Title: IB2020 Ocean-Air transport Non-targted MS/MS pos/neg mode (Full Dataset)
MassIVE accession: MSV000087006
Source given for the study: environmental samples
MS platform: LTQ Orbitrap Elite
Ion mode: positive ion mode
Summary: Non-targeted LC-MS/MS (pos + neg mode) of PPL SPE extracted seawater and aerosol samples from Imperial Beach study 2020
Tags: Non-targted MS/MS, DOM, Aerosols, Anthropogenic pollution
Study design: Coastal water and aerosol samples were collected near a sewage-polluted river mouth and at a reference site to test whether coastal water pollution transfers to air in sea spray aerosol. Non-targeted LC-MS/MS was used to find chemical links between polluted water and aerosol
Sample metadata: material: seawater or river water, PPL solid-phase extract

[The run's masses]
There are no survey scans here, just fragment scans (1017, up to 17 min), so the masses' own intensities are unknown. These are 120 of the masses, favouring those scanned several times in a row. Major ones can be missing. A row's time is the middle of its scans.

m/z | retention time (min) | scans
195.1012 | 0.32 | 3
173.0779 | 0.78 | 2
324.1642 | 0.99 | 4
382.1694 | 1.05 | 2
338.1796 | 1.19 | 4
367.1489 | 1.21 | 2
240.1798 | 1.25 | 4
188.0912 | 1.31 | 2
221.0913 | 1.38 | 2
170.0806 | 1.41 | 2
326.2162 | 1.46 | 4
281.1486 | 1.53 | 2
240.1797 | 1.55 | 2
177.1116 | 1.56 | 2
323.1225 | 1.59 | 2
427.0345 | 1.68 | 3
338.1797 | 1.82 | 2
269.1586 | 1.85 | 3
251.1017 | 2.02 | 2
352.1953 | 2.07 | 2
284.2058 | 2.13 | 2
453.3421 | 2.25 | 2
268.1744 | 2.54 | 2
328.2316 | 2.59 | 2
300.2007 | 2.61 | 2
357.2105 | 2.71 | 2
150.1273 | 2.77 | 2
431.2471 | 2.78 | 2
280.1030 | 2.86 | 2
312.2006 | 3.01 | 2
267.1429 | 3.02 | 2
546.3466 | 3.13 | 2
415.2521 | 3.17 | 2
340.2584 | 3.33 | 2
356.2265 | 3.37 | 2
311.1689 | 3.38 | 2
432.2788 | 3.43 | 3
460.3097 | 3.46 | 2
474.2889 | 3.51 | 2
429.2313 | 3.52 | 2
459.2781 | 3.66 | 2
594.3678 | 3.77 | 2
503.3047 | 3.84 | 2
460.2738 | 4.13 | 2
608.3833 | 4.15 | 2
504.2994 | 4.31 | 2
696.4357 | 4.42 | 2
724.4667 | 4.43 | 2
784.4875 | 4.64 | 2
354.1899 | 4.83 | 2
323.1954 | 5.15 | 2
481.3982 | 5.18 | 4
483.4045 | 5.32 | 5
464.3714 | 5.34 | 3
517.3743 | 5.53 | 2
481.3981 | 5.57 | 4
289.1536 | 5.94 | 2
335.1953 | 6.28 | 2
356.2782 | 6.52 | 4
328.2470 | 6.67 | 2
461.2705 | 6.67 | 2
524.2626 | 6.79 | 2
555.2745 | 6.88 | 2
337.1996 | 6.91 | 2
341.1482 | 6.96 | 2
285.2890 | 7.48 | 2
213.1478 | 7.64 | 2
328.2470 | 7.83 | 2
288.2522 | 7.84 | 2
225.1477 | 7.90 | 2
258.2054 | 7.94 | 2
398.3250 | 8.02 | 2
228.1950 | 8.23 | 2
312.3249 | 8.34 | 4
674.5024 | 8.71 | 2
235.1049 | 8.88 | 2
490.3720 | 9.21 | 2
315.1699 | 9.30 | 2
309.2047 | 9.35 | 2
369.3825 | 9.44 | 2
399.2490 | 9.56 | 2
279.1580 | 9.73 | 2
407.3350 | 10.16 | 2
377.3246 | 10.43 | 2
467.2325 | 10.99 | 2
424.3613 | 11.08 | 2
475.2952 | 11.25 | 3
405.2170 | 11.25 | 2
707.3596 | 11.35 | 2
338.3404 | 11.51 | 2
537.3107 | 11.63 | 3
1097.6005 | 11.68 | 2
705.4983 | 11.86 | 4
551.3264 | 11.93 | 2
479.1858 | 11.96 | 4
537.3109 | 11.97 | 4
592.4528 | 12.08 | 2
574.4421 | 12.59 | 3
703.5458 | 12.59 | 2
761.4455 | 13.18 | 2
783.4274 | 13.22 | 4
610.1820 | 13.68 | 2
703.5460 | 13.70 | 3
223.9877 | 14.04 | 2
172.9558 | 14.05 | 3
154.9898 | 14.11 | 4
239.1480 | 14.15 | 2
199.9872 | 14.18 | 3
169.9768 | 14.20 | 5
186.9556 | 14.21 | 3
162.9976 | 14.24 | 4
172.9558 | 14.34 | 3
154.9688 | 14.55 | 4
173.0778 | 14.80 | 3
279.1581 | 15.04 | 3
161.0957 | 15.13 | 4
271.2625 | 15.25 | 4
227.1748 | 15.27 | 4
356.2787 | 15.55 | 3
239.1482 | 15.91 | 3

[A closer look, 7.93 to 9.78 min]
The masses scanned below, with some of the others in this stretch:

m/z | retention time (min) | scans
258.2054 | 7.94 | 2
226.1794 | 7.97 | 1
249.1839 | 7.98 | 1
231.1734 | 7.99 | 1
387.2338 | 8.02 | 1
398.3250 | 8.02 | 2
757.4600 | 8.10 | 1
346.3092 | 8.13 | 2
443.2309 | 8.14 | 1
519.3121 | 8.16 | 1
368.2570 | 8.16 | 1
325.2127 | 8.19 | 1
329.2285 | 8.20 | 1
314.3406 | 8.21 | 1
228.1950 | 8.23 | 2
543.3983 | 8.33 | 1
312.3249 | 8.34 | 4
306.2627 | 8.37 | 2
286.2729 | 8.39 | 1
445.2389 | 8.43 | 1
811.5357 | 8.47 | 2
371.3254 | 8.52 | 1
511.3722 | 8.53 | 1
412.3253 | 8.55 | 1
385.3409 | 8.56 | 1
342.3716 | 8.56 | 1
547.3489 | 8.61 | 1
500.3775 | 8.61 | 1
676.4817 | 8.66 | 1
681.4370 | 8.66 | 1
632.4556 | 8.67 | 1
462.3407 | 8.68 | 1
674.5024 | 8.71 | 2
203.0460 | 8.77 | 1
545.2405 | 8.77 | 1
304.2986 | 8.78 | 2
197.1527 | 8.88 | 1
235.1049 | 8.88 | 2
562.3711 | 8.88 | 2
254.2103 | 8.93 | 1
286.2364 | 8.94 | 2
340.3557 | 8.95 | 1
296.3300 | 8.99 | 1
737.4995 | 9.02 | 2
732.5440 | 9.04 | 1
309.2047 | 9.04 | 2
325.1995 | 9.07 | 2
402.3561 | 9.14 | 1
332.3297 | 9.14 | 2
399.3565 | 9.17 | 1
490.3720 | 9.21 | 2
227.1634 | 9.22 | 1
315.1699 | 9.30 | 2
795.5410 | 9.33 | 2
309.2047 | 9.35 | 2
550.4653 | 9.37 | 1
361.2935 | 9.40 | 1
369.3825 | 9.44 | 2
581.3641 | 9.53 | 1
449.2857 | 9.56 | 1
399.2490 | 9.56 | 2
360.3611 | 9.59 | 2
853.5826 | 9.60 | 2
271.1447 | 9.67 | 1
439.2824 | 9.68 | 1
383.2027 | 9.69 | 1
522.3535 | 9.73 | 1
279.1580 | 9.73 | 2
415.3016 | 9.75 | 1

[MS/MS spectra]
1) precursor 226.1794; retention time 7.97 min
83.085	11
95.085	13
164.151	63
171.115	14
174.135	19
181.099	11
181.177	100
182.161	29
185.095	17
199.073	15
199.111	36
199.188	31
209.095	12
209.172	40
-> Ion formula probably C13H24NO2+.

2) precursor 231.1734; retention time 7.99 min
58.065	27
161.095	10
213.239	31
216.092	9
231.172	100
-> The ion is C16H23O+. A better scan would help confirm this.

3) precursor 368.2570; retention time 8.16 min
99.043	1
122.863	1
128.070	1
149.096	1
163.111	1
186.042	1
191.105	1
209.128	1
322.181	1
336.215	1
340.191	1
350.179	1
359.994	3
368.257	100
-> Fragments with one fitting formula: 163.111 C11H15O+, 128.070 C6H10NO2+, 99.043 C5H7O2+.

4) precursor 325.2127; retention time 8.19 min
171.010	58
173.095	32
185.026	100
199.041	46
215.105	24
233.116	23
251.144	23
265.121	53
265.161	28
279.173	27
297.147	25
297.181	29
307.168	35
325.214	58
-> Losses from the precursor: C2H4 to 297.181.

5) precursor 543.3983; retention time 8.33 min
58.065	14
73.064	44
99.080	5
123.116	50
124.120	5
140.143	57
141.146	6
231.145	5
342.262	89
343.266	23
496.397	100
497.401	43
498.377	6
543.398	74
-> Fragments with one fitting formula: 140.143 C9H18N+, 123.116 C9H15+, 73.064 C4H9O+, 58.065 C3H8N+. Tentative formulas, best first: C29H55N2O7+ 0.44.

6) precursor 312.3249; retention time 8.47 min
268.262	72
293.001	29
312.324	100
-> The ion is C20H42NO+. A better scan would help confirm this.
Peaks:
268.262 = C17H34NO+
312.324 = precursor

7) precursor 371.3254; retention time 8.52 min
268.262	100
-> The ion is C21H43N2O3+. A better scan would help confirm this.
Peaks:
268.262 = C17H34NO+

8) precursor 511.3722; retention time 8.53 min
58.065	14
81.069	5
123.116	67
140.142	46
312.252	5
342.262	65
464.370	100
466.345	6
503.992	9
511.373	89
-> Ion C28H51N2O6+, likely [M+H]+ of C28H50N2O6; structure open.
Peaks:
58.065 = C3H8N+
81.069 = C6H9+
123.116 = C9H15+
140.142 = C9H18N+
312.252 = C18H34NO3+
342.262 = C19H36NO4+
511.373 = precursor

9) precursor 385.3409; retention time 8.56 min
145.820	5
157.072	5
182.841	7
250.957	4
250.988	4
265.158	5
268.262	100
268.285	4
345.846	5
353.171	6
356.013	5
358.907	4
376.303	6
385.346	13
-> Ion formula probably C22H45N2O3+. This ion alone may not settle the call.
Peaks:
268.262 = C17H34NO+

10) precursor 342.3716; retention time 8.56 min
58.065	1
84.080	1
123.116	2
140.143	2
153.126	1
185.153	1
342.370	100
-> Ion C22H48NO+, likely [M]+ of C22H48NO; structure open. A better scan would help confirm this.
Peaks:
58.065 = C3H8N+
84.080 = C5H10N+
123.116 = C9H15+
140.143 = C9H18N+
342.370 = precursor
Ranked candidates for C22H48NO [M]+:
12% CCCCCCCCCC[N+](C)(C)CCCCCCCCCCO (in silico)
88% none of these

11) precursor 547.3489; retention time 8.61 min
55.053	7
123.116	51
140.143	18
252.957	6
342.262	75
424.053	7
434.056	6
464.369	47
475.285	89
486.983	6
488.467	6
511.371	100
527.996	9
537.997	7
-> Losses from the precursor: HCl to 511.371. Fragments with one fitting formula: 123.116 C9H15+.

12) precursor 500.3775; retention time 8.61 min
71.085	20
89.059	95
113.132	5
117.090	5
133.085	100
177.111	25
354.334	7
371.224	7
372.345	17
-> [M+NH4]+ of C24H50O9; best candidate, uncertain: CCCCCCCCOCCOCCOCCOCCOCCOCCOCCOCCO. Class: Organooxygen compounds.
Peaks:
71.085 = C5H11+
89.059 = C4H9O2+
113.132 = C8H17+
117.090 = C6H13O2+
133.085 = C6H13O3+
177.111 = C8H17O4+
354.334 = C22H44NO2+
371.224 = C16H35O9+
372.345 = C22H46NO3+
Ranked candidates for C24H50O9 [M+NH4]+:
64% CCCCCCCCOCCOCCOCCOCCOCCOCCOCCOCCO
36% none of these

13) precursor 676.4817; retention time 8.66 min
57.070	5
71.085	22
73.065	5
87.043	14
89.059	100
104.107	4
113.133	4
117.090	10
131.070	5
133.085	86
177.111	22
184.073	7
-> [M+NH4]+ of C32H66O13; best candidate, uncertain: CCCCCCCCOCCOCCOCCOCCOCCOCCOCCOCCOCCOCCOCCOCCO. Class: Organooxygen compounds.
Peaks:
57.070 = C4H9+
71.085 = C5H11+
73.065 = C4H9O+
87.043 = C4H7O2+
89.059 = C4H9O2+
113.133 = C8H17+
117.090 = C6H13O2+
131.070 = C6H11O3+
133.085 = C6H13O3+
177.111 = C8H17O4+
Ranked candidates for C32H66O13 [M+NH4]+:
64% CCCCCCCCOCCOCCOCCOCCOCCOCCOCCOCCOCCOCCOCCOCCO
36% none of these

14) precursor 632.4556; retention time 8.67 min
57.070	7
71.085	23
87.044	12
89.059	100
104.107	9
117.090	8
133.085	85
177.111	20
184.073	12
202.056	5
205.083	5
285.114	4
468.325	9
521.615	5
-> [M+NH4]+ of C30H62O12; a weak lead is CCCCCCCCOCCOCCOCCOCCOCCOCCOCCOCCOCCOCCOCCO or something close to it.
Peaks:
57.070 = C4H9+
71.085 = C5H11+
87.044 = C4H7O2+
89.059 = C4H9O2+
117.090 = C6H13O2+
133.085 = C6H13O3+
177.111 = C8H17O4+
Ranked candidates for C30H62O12 [M+NH4]+:
43% CCCCCCCCOCCOCCOCCOCCOCCOCCOCCOCCOCCOCCOCCO
57% none of these

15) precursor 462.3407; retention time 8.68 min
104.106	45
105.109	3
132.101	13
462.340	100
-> [M+H]+ of C24H47NO7; a weak lead is LDGCC 14:0, CCCCCCCCCCCCCC(=O)OCC(O)COC(OCC[N+](C)(C)C)C(=O)[O-] or something close to it.
Peaks:
104.106 = C5H14NO+
132.101 = C6H14NO2+
462.340 = precursor

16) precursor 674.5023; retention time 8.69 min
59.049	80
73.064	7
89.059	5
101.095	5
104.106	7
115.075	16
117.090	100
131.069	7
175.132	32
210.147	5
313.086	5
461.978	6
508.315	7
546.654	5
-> [M+NH4]+ of C33H68O12, probably PPG (11), CC(O)COC(C)COC(C)COC(C)COC(C)COC(C)COC(C)COC(C)COC(C)COC(C)COC(C)CO.
Peaks:
59.049 = C3H7O+
73.064 = C4H9O+
89.059 = C4H9O2+ (*COC(C)CO)
101.095 = C6H13O+
115.075 = C6H11O2+
117.090 = C6H13O2+
131.069 = C6H11O3+
175.132 = C9H19O3+
210.147 = C12H20NO2+
Ranked candidates for C33H68O12 [M+NH4]+:
89% PPG (11), CC(O)COC(C)COC(C)COC(C)COC(C)COC(C)COC(C)COC(C)COC(C)COC(C)COC(C)CO
11% none of these

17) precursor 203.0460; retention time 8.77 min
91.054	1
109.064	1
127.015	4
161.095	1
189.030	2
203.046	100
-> Tentative formulas, best first: C8H12O4P+ 0.73. If right, neutral C8H11O4P, [M+H]+. Under C8H12O4P+: peaks explained: 189.030 C7H10O4P+, 127.015 C2H8O4P+, 109.064 C7H9O+, 91.054 C7H7+.

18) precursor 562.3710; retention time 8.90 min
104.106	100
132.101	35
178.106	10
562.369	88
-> [M+H]+ of C32H51NO7; a weak lead is LDGCC 22:6, CCC=CCC=CCC=CCC=CCC=CCC=CCCC(=O)OCC(O)COC(OCC[N+](C)(C)C)C(=O)[O-] or something close to it.
Peaks:
104.106 = C5H14NO+
132.101 = C6H14NO2+
178.106 = C7H16NO4+
562.369 = precursor

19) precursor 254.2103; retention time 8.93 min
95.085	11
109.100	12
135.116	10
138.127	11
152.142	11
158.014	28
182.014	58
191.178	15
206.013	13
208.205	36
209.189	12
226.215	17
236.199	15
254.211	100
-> The ion is C15H28NO2+.
Peaks:
95.085 = C7H11+
109.100 = C8H13+
135.116 = C10H15+
138.127 = C9H16N+
152.142 = C10H18N+
191.178 = C14H23+
208.205 = C14H26N+
209.189 = C14H25O+
226.215 = C14H28NO+
236.199 = C15H26NO+
254.211 = precursor

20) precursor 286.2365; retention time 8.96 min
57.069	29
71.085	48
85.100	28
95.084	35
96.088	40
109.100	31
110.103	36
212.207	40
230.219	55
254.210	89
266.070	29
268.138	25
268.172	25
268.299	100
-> The ion is C16H32NO3+. A better scan would help confirm this.

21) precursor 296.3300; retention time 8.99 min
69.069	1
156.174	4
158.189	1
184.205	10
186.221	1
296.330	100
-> [M+H]+ of C20H41N; a weak lead is N,N-dimethyloctadec-9-en-1-amine, CCCCCCCCC=CCCCCCCCCN(C)C or something close to it. Class: Organonitrogen compounds.
Peaks:
69.069 = C5H9+
156.174 = C10H22N+
158.189 = C10H24N+
184.205 = C12H26N+
186.221 = C12H28N+
296.330 = precursor

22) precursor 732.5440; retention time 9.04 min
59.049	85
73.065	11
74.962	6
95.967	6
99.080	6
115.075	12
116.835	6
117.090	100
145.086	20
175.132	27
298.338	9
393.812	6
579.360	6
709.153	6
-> [M+NH4]+ of C36H74O13, probably PPG (12), CC(O)COC(C)COC(C)COC(C)COC(C)COC(C)COC(C)COC(C)COC(C)COC(C)COC(C)COC(C)CO.
Peaks:
59.049 = C3H7O+
73.065 = C4H9O+
99.080 = C6H11O+
115.075 = C6H11O2+
117.090 = C6H13O2+
145.086 = C7H13O3+
175.132 = C9H19O3+
Ranked candidates for C36H74O13 [M+NH4]+:
89% PPG (12), CC(O)COC(C)COC(C)COC(C)COC(C)COC(C)COC(C)COC(C)COC(C)COC(C)COC(C)COC(C)CO
11% none of these

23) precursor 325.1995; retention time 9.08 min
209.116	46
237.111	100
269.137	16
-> Ion C18H29O5+, likely [M+H]+ of C18H28O5; structure open.
Peaks:
209.116 = C12H17O3+
237.111 = C13H17O4+
269.137 = C14H21O5+

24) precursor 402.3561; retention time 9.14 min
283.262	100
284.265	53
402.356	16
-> Ion formula probably C23H48NO4+.
Peaks:
283.262 = C18H35O2+
402.356 = precursor
Ranked candidates for C23H48NO4 [M]+:
32% 2-hexadecanoyloxyethyl-bis(2-hydroxyethyl)-methylazanium, CCCCCCCCCCCCCCCC(=O)OCC[N+](C)(CCO)CCO
68% none of these

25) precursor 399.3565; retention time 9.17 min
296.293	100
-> [M+H]+ of C23H46N2O3; a weak lead is pendecamaine, CCCCCCCCCCCCCCCC(=O)NCCC[N+](C)(C)CC(=O)[O-] or something close to it.
Peaks:
296.293 = C19H38NO+

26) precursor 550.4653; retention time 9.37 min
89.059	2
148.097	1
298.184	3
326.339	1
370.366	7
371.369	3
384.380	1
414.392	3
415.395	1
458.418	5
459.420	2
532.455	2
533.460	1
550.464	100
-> Losses from the precursor: H2O to 532.455. Tentative formulas, best first: C30H64NO7+ 0.96. If right, neutral C30H63NO7, [M+H]+. Under C30H64NO7+: fragments: 532.455 C30H62NO6+, 458.418 C27H56NO4+, 414.392 C25H52NO3+, 370.366 C23H48NO2+, 326.339 C21H44NO+, 298.184 C12H28NO7+.

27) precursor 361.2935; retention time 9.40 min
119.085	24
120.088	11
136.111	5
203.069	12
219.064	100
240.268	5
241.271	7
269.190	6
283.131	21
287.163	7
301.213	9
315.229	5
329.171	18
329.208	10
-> Ion formula probably C20H41O5+. This ion alone may not settle the call.

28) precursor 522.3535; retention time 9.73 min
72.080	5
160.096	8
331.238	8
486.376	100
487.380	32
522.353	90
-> Ion formula probably C27H53ClNO6+. A better scan would help confirm this.
Peaks:
72.080 = C4H10N+
160.096 = C7H14NO3+
331.238 = C19H36ClO2+
486.376 = C27H52NO6+
522.353 = precursor

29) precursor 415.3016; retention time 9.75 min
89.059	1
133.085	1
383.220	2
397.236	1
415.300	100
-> The ion is C21H44NaO6+. This ion alone may not settle the call.

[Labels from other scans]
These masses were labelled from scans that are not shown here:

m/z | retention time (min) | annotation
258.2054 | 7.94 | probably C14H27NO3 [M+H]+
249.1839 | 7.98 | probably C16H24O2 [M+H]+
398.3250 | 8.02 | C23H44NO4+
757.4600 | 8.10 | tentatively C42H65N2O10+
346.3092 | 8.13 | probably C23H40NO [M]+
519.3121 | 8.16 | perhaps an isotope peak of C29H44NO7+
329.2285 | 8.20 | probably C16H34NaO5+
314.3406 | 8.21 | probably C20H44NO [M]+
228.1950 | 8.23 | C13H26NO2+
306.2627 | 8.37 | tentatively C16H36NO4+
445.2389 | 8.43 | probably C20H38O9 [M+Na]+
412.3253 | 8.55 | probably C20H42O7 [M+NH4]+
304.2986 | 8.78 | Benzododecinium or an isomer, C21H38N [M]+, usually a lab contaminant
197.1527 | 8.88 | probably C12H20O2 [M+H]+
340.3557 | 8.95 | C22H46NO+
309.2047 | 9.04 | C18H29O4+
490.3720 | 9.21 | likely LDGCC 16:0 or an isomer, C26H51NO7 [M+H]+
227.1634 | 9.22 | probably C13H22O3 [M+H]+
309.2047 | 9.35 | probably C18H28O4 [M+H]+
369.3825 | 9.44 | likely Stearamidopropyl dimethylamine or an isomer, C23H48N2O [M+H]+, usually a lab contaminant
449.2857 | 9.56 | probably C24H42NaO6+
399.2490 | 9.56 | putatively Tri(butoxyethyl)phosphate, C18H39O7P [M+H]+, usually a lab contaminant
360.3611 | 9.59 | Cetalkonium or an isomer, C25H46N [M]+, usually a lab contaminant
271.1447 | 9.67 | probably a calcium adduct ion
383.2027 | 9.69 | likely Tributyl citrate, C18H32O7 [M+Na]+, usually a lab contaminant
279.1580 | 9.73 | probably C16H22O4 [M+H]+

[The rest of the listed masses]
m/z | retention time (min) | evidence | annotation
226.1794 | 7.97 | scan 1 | tentatively C13H24NO2+
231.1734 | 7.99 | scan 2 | probably C16H23O+
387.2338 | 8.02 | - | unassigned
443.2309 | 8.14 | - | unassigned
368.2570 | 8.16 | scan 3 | unassigned
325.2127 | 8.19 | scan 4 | unassigned
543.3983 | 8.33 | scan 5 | unassigned
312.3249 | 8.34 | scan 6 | probably C20H42NO+
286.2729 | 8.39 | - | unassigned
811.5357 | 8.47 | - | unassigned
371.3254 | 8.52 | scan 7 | probably C21H43N2O3+
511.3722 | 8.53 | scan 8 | probably C28H50N2O6 [M+H]+
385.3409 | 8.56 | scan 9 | tentatively C22H45N2O3+
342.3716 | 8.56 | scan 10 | probably C22H48NO [M]+
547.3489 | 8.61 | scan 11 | unassigned
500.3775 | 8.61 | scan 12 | tentatively CCCCCCCCOCCOCCOCCOCCOCCOCCOCCOCCO, C24H50O9 [M+NH4]+, usually a lab contaminant
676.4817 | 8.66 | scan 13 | tentatively CCCCCCCCOCCOCCOCCOCCOCCOCCOCCOCCOCCOCCOCCOCCO, C32H66O13 [M+NH4]+, usually a lab contaminant
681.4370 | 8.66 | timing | probably [M+Na]+ of the molecule that gives 676.4817 (C32H66O13), usually a lab contaminant
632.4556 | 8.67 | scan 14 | tentatively CCCCCCCCOCCOCCOCCOCCOCCOCCOCCOCCOCCOCCOCCO or an isomer, C30H62O12 [M+NH4]+, usually a lab contaminant
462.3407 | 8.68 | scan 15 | tentatively LDGCC 14:0 or an isomer, C24H47NO7 [M+H]+
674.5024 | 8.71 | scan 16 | likely PPG (11), C33H68O12 [M+NH4]+, usually a lab contaminant
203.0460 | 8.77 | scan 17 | unassigned
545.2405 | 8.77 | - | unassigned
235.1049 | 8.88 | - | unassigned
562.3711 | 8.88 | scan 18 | tentatively LDGCC 22:6 or an isomer, C32H51NO7 [M+H]+
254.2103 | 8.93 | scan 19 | C15H28NO2+
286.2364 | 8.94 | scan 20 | probably C16H32NO3+
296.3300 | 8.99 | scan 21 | tentatively N,N-dimethyloctadec-9-en-1-amine or an isomer, C20H41N [M+H]+
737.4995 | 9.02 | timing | probably [M+Na]+ of the molecule that gives 732.5440 (likely PPG (12)), usually a lab contaminant
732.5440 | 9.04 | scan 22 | likely PPG (12), C36H74O13 [M+NH4]+, usually a lab contaminant
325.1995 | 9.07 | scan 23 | probably C18H28O5 [M+H]+
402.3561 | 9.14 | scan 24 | tentatively C23H48NO4+
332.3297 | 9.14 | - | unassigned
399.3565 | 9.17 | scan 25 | tentatively pendecamaine or an isomer, C23H46N2O3 [M+H]+, usually a lab contaminant
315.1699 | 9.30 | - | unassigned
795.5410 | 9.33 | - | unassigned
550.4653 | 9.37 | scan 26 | unassigned
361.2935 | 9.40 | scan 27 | tentatively C20H41O5+
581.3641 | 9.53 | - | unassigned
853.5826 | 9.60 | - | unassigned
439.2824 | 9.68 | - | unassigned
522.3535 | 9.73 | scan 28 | tentatively C27H53ClNO6+
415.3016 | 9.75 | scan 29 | probably C21H44NaO6+

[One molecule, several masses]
- At 8.66 min, 2 masses probably come from one molecule, tentatively CCCCCCCCOCCOCCOCCOCCOCCOCCOCCOCCOCCOCCOCCOCCO (C32H66O13), usually a lab contaminant: 676.4817 [M+NH4]+ and 681.4370 [M+Na]+.
- At 9.04 min, 2 masses probably come from one molecule, likely PPG (12) (C36H74O13), usually a lab contaminant: 732.5440 [M+NH4]+ and 737.4995 [M+Na]+.